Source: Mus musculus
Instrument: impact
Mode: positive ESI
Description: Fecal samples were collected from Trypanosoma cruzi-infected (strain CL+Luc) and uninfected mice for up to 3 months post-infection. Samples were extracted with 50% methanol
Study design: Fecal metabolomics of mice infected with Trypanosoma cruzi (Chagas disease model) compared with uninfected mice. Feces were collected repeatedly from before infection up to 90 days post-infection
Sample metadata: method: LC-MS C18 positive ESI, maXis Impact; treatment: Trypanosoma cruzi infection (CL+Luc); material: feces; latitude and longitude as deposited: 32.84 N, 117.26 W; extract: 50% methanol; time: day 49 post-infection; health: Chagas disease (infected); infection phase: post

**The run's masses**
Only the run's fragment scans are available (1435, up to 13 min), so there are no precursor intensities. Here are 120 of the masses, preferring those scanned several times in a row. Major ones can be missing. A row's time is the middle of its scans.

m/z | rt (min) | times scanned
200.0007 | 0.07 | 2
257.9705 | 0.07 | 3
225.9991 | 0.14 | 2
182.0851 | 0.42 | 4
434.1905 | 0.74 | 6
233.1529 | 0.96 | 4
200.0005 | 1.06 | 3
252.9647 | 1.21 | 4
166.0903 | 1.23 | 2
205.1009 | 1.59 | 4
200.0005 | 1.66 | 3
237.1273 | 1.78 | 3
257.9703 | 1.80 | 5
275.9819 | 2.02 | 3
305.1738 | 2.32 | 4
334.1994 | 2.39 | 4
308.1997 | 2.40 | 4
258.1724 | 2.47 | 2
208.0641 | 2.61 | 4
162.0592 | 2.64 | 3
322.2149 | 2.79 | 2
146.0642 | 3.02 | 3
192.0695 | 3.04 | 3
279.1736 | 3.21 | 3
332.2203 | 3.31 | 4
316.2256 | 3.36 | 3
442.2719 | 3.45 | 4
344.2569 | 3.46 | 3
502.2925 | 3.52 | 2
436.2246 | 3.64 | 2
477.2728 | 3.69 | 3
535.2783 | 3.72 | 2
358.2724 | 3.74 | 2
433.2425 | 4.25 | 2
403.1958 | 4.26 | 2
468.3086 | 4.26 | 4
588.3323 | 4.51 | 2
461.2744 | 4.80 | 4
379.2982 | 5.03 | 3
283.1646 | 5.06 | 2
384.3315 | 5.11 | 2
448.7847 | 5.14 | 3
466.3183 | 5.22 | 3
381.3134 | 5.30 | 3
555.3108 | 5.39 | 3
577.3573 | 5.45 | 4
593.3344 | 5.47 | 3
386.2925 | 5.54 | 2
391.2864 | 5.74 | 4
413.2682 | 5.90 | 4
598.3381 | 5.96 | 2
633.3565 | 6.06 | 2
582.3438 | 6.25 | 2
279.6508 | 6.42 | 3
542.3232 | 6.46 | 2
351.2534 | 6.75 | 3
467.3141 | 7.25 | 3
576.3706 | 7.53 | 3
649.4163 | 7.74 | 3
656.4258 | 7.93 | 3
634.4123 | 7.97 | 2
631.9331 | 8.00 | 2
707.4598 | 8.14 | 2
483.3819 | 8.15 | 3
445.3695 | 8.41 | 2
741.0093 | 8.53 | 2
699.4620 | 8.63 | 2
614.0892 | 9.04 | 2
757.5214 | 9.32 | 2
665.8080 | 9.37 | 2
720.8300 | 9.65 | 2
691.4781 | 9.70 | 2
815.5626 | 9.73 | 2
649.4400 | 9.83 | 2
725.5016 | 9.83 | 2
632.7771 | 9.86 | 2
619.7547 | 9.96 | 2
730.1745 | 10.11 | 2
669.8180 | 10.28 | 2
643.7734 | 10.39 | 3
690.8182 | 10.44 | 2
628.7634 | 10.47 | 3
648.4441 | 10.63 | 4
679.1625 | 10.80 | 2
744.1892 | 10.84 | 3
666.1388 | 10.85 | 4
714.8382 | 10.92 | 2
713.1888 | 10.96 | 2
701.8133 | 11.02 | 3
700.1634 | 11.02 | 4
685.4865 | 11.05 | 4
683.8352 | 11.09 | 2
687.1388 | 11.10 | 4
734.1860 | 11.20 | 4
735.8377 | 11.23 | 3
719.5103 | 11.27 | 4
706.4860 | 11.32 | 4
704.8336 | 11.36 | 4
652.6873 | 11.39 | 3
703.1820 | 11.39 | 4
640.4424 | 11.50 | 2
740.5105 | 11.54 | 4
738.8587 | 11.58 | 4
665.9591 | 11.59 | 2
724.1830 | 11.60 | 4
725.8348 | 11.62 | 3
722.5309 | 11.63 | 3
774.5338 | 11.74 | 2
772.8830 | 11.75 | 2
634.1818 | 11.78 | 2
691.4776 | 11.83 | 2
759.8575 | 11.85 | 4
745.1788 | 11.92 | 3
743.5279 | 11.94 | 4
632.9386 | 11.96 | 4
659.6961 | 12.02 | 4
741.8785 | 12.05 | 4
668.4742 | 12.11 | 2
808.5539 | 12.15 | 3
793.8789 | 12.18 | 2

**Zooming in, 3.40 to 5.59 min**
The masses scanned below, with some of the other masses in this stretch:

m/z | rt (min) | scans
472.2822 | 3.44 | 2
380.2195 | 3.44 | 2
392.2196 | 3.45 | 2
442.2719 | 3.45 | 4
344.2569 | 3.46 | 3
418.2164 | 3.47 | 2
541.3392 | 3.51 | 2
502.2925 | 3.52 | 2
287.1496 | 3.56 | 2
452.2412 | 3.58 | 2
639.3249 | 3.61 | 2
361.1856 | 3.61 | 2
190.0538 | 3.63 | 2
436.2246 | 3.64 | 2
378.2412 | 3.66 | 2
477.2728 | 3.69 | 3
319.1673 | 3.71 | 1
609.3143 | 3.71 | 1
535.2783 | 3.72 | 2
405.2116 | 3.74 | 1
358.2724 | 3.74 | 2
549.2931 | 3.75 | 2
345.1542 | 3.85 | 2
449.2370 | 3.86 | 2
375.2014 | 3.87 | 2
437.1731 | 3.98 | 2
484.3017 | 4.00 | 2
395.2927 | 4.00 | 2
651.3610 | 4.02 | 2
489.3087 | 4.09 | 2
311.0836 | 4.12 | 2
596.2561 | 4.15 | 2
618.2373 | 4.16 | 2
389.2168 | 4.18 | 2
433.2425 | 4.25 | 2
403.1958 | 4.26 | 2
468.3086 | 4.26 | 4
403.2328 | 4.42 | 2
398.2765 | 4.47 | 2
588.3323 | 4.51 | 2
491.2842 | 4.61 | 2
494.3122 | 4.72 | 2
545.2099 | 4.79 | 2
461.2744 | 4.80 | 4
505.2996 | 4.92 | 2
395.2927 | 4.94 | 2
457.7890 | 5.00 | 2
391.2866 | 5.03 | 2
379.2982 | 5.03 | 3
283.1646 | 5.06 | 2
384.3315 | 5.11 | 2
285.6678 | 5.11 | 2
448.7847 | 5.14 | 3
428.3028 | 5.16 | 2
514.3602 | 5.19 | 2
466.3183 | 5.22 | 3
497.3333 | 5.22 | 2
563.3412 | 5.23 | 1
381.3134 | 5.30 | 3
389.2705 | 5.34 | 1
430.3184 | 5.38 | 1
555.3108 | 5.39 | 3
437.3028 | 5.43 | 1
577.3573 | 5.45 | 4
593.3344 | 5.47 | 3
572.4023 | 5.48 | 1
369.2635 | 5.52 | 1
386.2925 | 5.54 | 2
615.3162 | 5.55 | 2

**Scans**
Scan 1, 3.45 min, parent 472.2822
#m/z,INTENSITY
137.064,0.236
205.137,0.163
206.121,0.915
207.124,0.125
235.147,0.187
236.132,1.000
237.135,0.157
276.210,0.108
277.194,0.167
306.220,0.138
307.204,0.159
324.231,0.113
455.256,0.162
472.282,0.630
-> Ion formula probably C26H38N3O5+. Estimated probability 0.64.
Fragment ions: 276.210 = C16H26N3O+; 306.220 = C17H28N3O2+; 307.204 = C17H27N2O3+; 324.231 = C17H30N3O3+; 455.256 = C26H35N2O5+ (loss of NH3); 472.282 = C26H38N3O5+ precursor
Candidates for C26H37N3O5 [M+H]+, with the chance of each: COc1cc(CCC(=O)NCCCN(CCCCN)C(=O)CCc2ccc(O)cc2)ccc1O (in silico) 0.07; COc1cc(CCC(=O)NCCCCNCCCNC(=O)CCc2ccc(O)cc2)ccc1O (in silico) 0.03; something else 0.90

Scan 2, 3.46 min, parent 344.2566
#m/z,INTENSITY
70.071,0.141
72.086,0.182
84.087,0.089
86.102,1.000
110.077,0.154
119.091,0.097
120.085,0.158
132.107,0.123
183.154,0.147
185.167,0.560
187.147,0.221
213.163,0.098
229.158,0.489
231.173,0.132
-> Ion formula probably C17H34N3O4+. This scan alone may not settle the call. Some main peaks are unassigned, so the spectrum may be mixed.

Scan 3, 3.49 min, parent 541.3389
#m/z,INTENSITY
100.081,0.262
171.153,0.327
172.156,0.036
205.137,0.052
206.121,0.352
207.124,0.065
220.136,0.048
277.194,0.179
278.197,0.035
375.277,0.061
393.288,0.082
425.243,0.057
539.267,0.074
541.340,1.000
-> Ion formula probably C30H45N4O5+. This scan alone may not settle the call.

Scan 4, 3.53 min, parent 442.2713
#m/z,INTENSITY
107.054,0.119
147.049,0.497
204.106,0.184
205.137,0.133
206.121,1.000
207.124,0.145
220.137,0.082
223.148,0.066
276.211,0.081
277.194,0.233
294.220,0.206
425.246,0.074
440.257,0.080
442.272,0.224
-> Composition C25H36N3O4+; not identified further. This scan alone may not settle the call. Some main peaks are unassigned, so the spectrum may be mixed.

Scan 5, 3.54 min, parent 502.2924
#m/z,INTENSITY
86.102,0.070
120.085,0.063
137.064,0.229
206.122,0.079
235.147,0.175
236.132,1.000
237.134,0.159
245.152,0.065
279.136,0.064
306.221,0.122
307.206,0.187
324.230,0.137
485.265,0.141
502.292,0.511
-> Ion formula probably C27H40N3O6+. Estimated probability 0.60.
Fragment ions: 245.152 = C11H21N2O4+; 279.136 = C14H19N2O4+; 324.230 = C17H30N3O3+; 485.265 = C27H37N2O6+ (loss of NH3); 502.292 = C27H40N3O6+ precursor
Candidates for C27H39N3O6 [M+H]+, with the chance of each: COc1cc(CCC(=O)NCCCN(CCCCN)C(=O)CCc2ccc(O)c(OC)c2)ccc1O (in silico) 0.09; COc1cc(CCC(=O)NCCCCNCCCNC(=O)CCc2ccc(O)c(OC)c2)ccc1O (in silico) 0.04; something else 0.87

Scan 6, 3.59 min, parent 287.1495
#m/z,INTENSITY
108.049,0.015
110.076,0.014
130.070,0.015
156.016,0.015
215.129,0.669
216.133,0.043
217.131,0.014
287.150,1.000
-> Likely formula C12H24O6 ([M+Na]+, ion C12H24NaO6+). Estimated probability 0.83. Class: Carboxylic acids and derivatives. This scan alone may not settle the call.
Fragment ions: 215.129 = C11H19O4+; 287.150 = C12H24NaO6+ precursor
Candidates for C12H24O6 [M+Na]+, with the chance of each: 3-[2-[2-(2-propoxyethoxy)ethoxy]ethoxy]propanoic acid, CCCOCCOCCOCCOCCC(=O)O 0.39; something else 0.61

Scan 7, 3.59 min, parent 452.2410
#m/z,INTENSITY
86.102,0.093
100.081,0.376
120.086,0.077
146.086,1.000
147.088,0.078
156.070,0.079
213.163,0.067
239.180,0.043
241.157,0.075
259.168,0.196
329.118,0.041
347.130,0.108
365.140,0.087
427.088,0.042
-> Likely formula C22H33N3O7 ([M+H]+, ion C22H34N3O7+). This scan alone may not settle the call. Estimated probability 0.84.
Fragment ions: 213.163 = C16H21+; 239.180 = C18H23+; 241.157 = C12H21N2O3+; 259.168 = C12H23N2O4+

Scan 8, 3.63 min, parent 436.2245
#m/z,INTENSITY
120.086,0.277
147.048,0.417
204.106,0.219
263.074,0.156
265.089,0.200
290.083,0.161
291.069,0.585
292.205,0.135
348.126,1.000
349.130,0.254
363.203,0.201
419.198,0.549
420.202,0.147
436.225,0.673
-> Likely formula C25H29N3O4 ([M+H]+, ion C25H30N3O4+). Estimated probability 0.85.
Fragment ions: 263.074 = C17H11O3+; 265.089 = C17H13O3+; 290.083 = C18H12NO3+; 291.069 = C18H11O4+; 348.126 = C21H18NO4+ (loss of C4H12N2); 419.198 = C25H27N2O4+ (loss of NH3); 436.225 = C25H30N3O4+ precursor
Candidates for C25H29N3O4 [M+H]+, with the chance of each: Cadabicine, O=C1C=Cc2ccc(O)c(c2)Oc2ccc(cc2)C=CC(=O)NCCCNCCCCN1 0.18; O=C1C=Cc2ccc(cc2)Oc2cc(ccc2O)C=CC(=O)NCCCNCCCCN1 (in silico) 0.08; something else 0.74

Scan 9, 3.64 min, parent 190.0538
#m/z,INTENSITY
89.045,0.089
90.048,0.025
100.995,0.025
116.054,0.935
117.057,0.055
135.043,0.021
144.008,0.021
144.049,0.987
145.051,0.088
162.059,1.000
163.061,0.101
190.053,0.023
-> Likely metal adduct ion. Estimated probability 0.68.

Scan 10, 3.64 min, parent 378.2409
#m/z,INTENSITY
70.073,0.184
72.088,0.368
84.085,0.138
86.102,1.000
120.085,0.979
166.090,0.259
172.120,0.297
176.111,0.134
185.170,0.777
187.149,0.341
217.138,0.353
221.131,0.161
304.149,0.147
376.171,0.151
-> Ion formula probably C20H32N3O4+. Some main peaks are unassigned, so the spectrum may be mixed.

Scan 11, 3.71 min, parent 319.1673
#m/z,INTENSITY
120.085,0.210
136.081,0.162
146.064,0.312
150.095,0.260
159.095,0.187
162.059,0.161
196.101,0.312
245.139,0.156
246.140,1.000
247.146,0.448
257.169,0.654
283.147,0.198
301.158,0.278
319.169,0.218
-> Ion formula probably C17H23N2O4+. This scan alone may not settle the call. Some main peaks are unassigned, so the spectrum may be mixed.

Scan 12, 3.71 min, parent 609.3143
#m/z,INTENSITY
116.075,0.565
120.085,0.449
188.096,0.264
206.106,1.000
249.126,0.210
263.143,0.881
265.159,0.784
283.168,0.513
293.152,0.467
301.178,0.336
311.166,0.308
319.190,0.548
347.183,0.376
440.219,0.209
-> Likely formula C29H44N4O10 ([M+H]+, ion C29H45N4O10+). Estimated probability 0.90.
Fragment ions: 249.126 = C13H17N2O3+; 283.168 = C14H23N2O4+; 293.152 = C15H21N2O4+; 301.178 = C14H25N2O5+; 311.166 = C20H23O3+; 347.183 = C15H27N2O7+

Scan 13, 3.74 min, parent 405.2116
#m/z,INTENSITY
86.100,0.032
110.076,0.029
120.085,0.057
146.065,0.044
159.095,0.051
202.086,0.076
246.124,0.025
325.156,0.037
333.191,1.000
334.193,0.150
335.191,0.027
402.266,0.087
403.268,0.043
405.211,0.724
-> Likely formula C17H34O9 ([M+Na]+, ion C17H34NaO9+). Estimated probability 0.83.
Candidates for C17H34O9 [M+Na]+, with the chance of each: CCOCCOCCOCCOCCOCCOCCOCCC(=O)O 0.24; something else 0.76

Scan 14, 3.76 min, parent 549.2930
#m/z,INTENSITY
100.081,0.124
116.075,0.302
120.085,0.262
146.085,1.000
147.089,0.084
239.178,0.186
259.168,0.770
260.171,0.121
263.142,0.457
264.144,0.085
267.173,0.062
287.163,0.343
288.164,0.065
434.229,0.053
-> Ion formula probably C27H41N4O8+. Estimated probability 0.63.
Fragment ions: 239.178 = C13H23N2O2+; 259.168 = C12H23N2O4+; 263.142 = C14H19N2O3+; 267.173 = C14H23N2O3+; 287.163 = C13H23N2O5+; 434.229 = C22H32N3O6+

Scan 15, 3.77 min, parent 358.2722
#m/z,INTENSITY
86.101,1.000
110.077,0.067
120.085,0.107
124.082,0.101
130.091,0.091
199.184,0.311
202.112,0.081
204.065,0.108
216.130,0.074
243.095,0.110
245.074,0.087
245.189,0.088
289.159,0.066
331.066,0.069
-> Ion formula probably C18H36N3O4+. This scan alone may not settle the call. Some main peaks are unassigned, so the spectrum may be mixed.

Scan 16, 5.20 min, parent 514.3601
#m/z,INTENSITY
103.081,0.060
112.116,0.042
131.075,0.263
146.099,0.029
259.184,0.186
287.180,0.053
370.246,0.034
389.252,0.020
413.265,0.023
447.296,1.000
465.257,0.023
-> Ion formula probably C24H52NO10+. This scan alone may not settle the call. Estimated probability 0.74.
Fragment ions: 447.296 = C23H43O8+

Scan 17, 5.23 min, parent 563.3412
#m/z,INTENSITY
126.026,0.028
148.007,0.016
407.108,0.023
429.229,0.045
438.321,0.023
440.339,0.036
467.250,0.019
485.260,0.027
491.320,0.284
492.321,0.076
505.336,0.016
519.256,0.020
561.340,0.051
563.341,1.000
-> Ion formula probably C27H51N2O8S+. This scan alone may not settle the call. Estimated probability 0.61.
Fragment ions: 148.007 = C4H6NO3S+; 440.339 = C25H46NO5+; 467.250 = C25H39O6S+; 485.260 = C25H41O7S+; 491.320 = C24H47N2O6S+ (loss of C3H4O2); 505.336 = C25H49N2O6S+ (loss of C2H2O2); 563.341 = C27H51N2O8S+ precursor
Candidates for C27H50N2O8S [M+H]+, with the chance of each: C[N+](C)(C)CC(CC(=O)[O-])OC(=O)CCCCCCCC=CCCCCCCCC(=O)NCCS(=O)(=O)O (in silico) 0.12; something else 0.88

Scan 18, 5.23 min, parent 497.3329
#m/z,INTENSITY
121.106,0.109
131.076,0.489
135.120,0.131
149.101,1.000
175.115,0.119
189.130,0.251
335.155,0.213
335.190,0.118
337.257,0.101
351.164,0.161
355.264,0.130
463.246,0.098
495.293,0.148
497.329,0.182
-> Ion formula probably C24H49O10+. This ion alone may not settle the call.

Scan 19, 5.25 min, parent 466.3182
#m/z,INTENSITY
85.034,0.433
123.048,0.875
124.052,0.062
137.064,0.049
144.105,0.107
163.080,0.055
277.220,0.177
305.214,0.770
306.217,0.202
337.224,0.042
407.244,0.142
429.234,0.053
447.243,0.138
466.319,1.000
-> Composition C26H44NO6+; not identified further.

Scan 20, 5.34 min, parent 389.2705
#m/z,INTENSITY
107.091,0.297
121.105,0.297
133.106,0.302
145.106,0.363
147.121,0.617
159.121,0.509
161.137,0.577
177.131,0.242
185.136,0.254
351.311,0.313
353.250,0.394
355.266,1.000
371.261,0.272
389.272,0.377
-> Composition C24H37O4+; not identified further. This scan alone may not settle the call. Some main peaks are unassigned, so the spectrum may be mixed.

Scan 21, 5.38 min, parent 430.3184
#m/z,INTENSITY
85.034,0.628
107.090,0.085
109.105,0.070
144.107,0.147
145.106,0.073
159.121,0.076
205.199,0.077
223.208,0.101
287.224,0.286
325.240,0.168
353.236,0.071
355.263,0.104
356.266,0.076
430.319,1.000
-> Ion formula probably C23H44NO6+. This scan alone may not settle the call.

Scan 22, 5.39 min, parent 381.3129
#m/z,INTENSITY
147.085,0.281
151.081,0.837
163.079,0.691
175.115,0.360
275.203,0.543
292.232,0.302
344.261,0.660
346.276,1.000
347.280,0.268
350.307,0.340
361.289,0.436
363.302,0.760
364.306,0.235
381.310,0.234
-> Ion formula probably C22H41N2O3+. This scan alone may not settle the call. Some main peaks are unassigned, so the spectrum may be mixed.

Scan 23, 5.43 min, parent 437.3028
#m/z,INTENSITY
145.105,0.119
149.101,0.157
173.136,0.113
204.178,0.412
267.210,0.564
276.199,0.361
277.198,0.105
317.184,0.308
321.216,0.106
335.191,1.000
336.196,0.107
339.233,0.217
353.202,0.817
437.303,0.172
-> Ion formula probably C27H42NaO3+. This ion alone may not settle the call. Some main peaks are unassigned, so the spectrum may be mixed.

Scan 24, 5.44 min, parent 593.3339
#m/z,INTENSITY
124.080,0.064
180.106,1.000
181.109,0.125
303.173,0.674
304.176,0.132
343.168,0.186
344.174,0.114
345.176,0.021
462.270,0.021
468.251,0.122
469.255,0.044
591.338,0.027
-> Composition C33H45N4O6+; not identified further.

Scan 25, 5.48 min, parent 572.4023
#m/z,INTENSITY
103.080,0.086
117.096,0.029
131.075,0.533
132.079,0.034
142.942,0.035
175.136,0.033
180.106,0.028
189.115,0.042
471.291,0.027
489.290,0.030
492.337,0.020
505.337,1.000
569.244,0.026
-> Composition C27H58NO11+; not identified further. Estimated probability 0.92. Class: Organooxygen compounds. This scan alone may not settle the call.
Fragment ions: 505.337 = C26H49O9+

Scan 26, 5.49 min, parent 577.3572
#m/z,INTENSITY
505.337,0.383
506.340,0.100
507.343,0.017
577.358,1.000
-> Likely formula C27H54O11 ([M+Na]+, ion C27H54NaO11+). Estimated probability 0.81. Class: Organooxygen compounds. This ion alone may not settle the call.

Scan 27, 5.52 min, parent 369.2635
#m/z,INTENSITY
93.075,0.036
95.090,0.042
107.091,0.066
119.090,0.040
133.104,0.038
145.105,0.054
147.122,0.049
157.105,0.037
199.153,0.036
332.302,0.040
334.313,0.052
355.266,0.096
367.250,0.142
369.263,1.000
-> Ion formula probably C21H37O5+. This ion alone may not settle the call.

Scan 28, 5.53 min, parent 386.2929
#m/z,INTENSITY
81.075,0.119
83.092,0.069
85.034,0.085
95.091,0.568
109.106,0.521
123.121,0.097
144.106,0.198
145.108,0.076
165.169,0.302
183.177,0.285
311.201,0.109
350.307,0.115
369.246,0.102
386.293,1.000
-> Composition C21H40NO5+; not identified further. This scan alone may not settle the call. Some main peaks are unassigned, so the spectrum may be mixed.

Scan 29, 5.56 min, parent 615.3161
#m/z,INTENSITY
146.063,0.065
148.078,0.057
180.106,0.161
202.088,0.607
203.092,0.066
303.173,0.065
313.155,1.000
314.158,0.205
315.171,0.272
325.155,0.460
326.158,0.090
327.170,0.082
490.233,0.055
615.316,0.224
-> Tentatively Urobilinogen, CCC1=C(C)C(Cc2[nH]c(Cc3[nH]c(CC4NC(=O)C(C)=C4CC)c(C)c3CCC(=O)O)c(CCC(=O)O)c2C)NC1=O (C33H44N4O6, [M+Na]+). Estimated probability 0.57.
Fragment ions: 202.088 = C12H12NO2+; 615.316 = C33H44N4NaO6+ precursor
Candidates for C33H44N4O6 [M+Na]+, with the chance of each: Urobilinogen, CCC1=C(C)C(Cc2[nH]c(Cc3[nH]c(CC4NC(=O)C(C)=C4CC)c(C)c3CCC(=O)O)c(CCC(=O)O)c2C)NC1=O 0.57; CCC1=C(C)C(Cc2[nH]c(Cc3[nH]c(CC4NC(=O)C(CC)=C4C)c(C)c3CCC(=O)O)c(CCC(=O)O)c2C)NC1=O 0.16; something else 0.27

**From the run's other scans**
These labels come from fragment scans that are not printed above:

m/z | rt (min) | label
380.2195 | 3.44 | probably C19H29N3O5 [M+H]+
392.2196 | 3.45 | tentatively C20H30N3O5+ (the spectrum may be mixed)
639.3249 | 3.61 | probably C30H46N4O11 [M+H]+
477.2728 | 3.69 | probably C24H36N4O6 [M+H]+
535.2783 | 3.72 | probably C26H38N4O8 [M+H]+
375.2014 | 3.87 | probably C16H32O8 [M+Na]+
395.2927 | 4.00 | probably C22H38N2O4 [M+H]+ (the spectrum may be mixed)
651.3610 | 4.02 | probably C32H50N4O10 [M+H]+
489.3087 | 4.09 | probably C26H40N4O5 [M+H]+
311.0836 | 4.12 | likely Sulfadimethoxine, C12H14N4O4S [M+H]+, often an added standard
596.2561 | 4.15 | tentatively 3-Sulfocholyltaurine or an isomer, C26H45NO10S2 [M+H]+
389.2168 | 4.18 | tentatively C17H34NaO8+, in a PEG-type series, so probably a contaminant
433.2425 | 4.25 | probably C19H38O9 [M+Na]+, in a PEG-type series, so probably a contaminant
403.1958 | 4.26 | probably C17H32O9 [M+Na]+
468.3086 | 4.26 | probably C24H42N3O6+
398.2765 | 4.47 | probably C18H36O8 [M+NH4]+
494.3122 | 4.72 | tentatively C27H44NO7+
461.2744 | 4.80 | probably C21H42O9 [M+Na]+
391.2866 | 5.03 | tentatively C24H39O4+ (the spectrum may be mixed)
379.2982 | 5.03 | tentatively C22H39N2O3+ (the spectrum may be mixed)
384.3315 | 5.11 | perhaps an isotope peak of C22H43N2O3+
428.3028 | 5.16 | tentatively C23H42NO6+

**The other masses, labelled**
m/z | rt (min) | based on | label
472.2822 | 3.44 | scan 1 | tentatively C26H38N3O5+
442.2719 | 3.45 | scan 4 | probably C25H36N3O4+ (the spectrum may be mixed)
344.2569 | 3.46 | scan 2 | tentatively C17H34N3O4+ (the spectrum may be mixed)
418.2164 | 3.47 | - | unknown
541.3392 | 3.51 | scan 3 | tentatively C30H45N4O5+
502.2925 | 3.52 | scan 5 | tentatively C27H40N3O6+
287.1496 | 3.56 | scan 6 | probably C12H24O6 [M+Na]+
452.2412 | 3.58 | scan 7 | probably C22H33N3O7 [M+H]+
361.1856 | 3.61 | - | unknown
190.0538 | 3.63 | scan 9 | probably a metal adduct ion
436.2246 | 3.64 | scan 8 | probably C25H29N3O4 [M+H]+
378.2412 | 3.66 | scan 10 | tentatively C20H32N3O4+ (the spectrum may be mixed)
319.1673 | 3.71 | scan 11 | tentatively C17H23N2O4+ (the spectrum may be mixed)
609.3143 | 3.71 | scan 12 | probably C29H44N4O10 [M+H]+
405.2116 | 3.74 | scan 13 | probably C17H34O9 [M+Na]+
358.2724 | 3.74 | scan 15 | tentatively C18H36N3O4+ (the spectrum may be mixed)
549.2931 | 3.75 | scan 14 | tentatively C27H41N4O8+
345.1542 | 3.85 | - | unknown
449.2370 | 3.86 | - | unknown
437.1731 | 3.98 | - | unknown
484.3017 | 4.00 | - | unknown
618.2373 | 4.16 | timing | probably [M+Na]+ of the molecule that gives 596.2561 (tentatively 3-Sulfocholyltaurine or an isomer)
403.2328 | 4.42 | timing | probably [M+Na]+ of the molecule that gives 398.2765 (C18H36O8)
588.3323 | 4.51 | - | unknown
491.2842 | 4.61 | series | probably a PEG-type polymer or detergent, one of a series with steps of C2H4O
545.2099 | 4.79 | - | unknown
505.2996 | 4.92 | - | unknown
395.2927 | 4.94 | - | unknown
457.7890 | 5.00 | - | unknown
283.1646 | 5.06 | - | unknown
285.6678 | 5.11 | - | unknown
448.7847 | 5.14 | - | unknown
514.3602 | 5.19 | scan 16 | tentatively C24H52NO10+
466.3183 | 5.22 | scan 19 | probably C26H44NO6+
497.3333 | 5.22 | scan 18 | tentatively C24H49O10+
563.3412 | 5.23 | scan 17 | tentatively C27H51N2O8S+
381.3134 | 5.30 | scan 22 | tentatively C22H41N2O3+ (the spectrum may be mixed)
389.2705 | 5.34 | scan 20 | probably C24H37O4+ (the spectrum may be mixed)
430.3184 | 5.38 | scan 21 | tentatively C23H44NO6+
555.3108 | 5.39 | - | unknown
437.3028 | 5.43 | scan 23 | tentatively C27H42NaO3+ (the spectrum may be mixed)
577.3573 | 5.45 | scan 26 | probably C27H54O11 [M+Na]+
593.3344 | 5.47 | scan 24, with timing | probably [M+H]+ of the molecule that gives 615.3162 (tentatively Urobilinogen)
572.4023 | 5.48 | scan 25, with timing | probably [M+NH4]+ of the molecule that gives 577.3573 (C27H54O11)
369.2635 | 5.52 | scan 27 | tentatively C21H37O5+
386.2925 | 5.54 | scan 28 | probably C21H40NO5+ (the spectrum may be mixed)
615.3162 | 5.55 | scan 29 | tentatively Urobilinogen, C33H44N4O6 [M+Na]+

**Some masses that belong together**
- At 4.15 min, 2 masses probably come from one molecule, tentatively 3-Sulfocholyltaurine or an isomer (C26H45NO10S2): 596.2561 [M+H]+ and 618.2373 [M+Na]+.
- At 4.47 min, 2 masses probably come from one molecule, C18H36O8: 398.2765 [M+NH4]+ and 403.2328 [M+Na]+.
- At 5.45 min, 2 masses probably come from one molecule, C27H54O11: 577.3573 [M+Na]+ and 572.4023 [M+NH4]+.
- At 5.55 min, 2 masses probably come from one molecule, tentatively Urobilinogen (C33H44N4O6): 615.3162 [M+Na]+ and 593.3344 [M+H]+.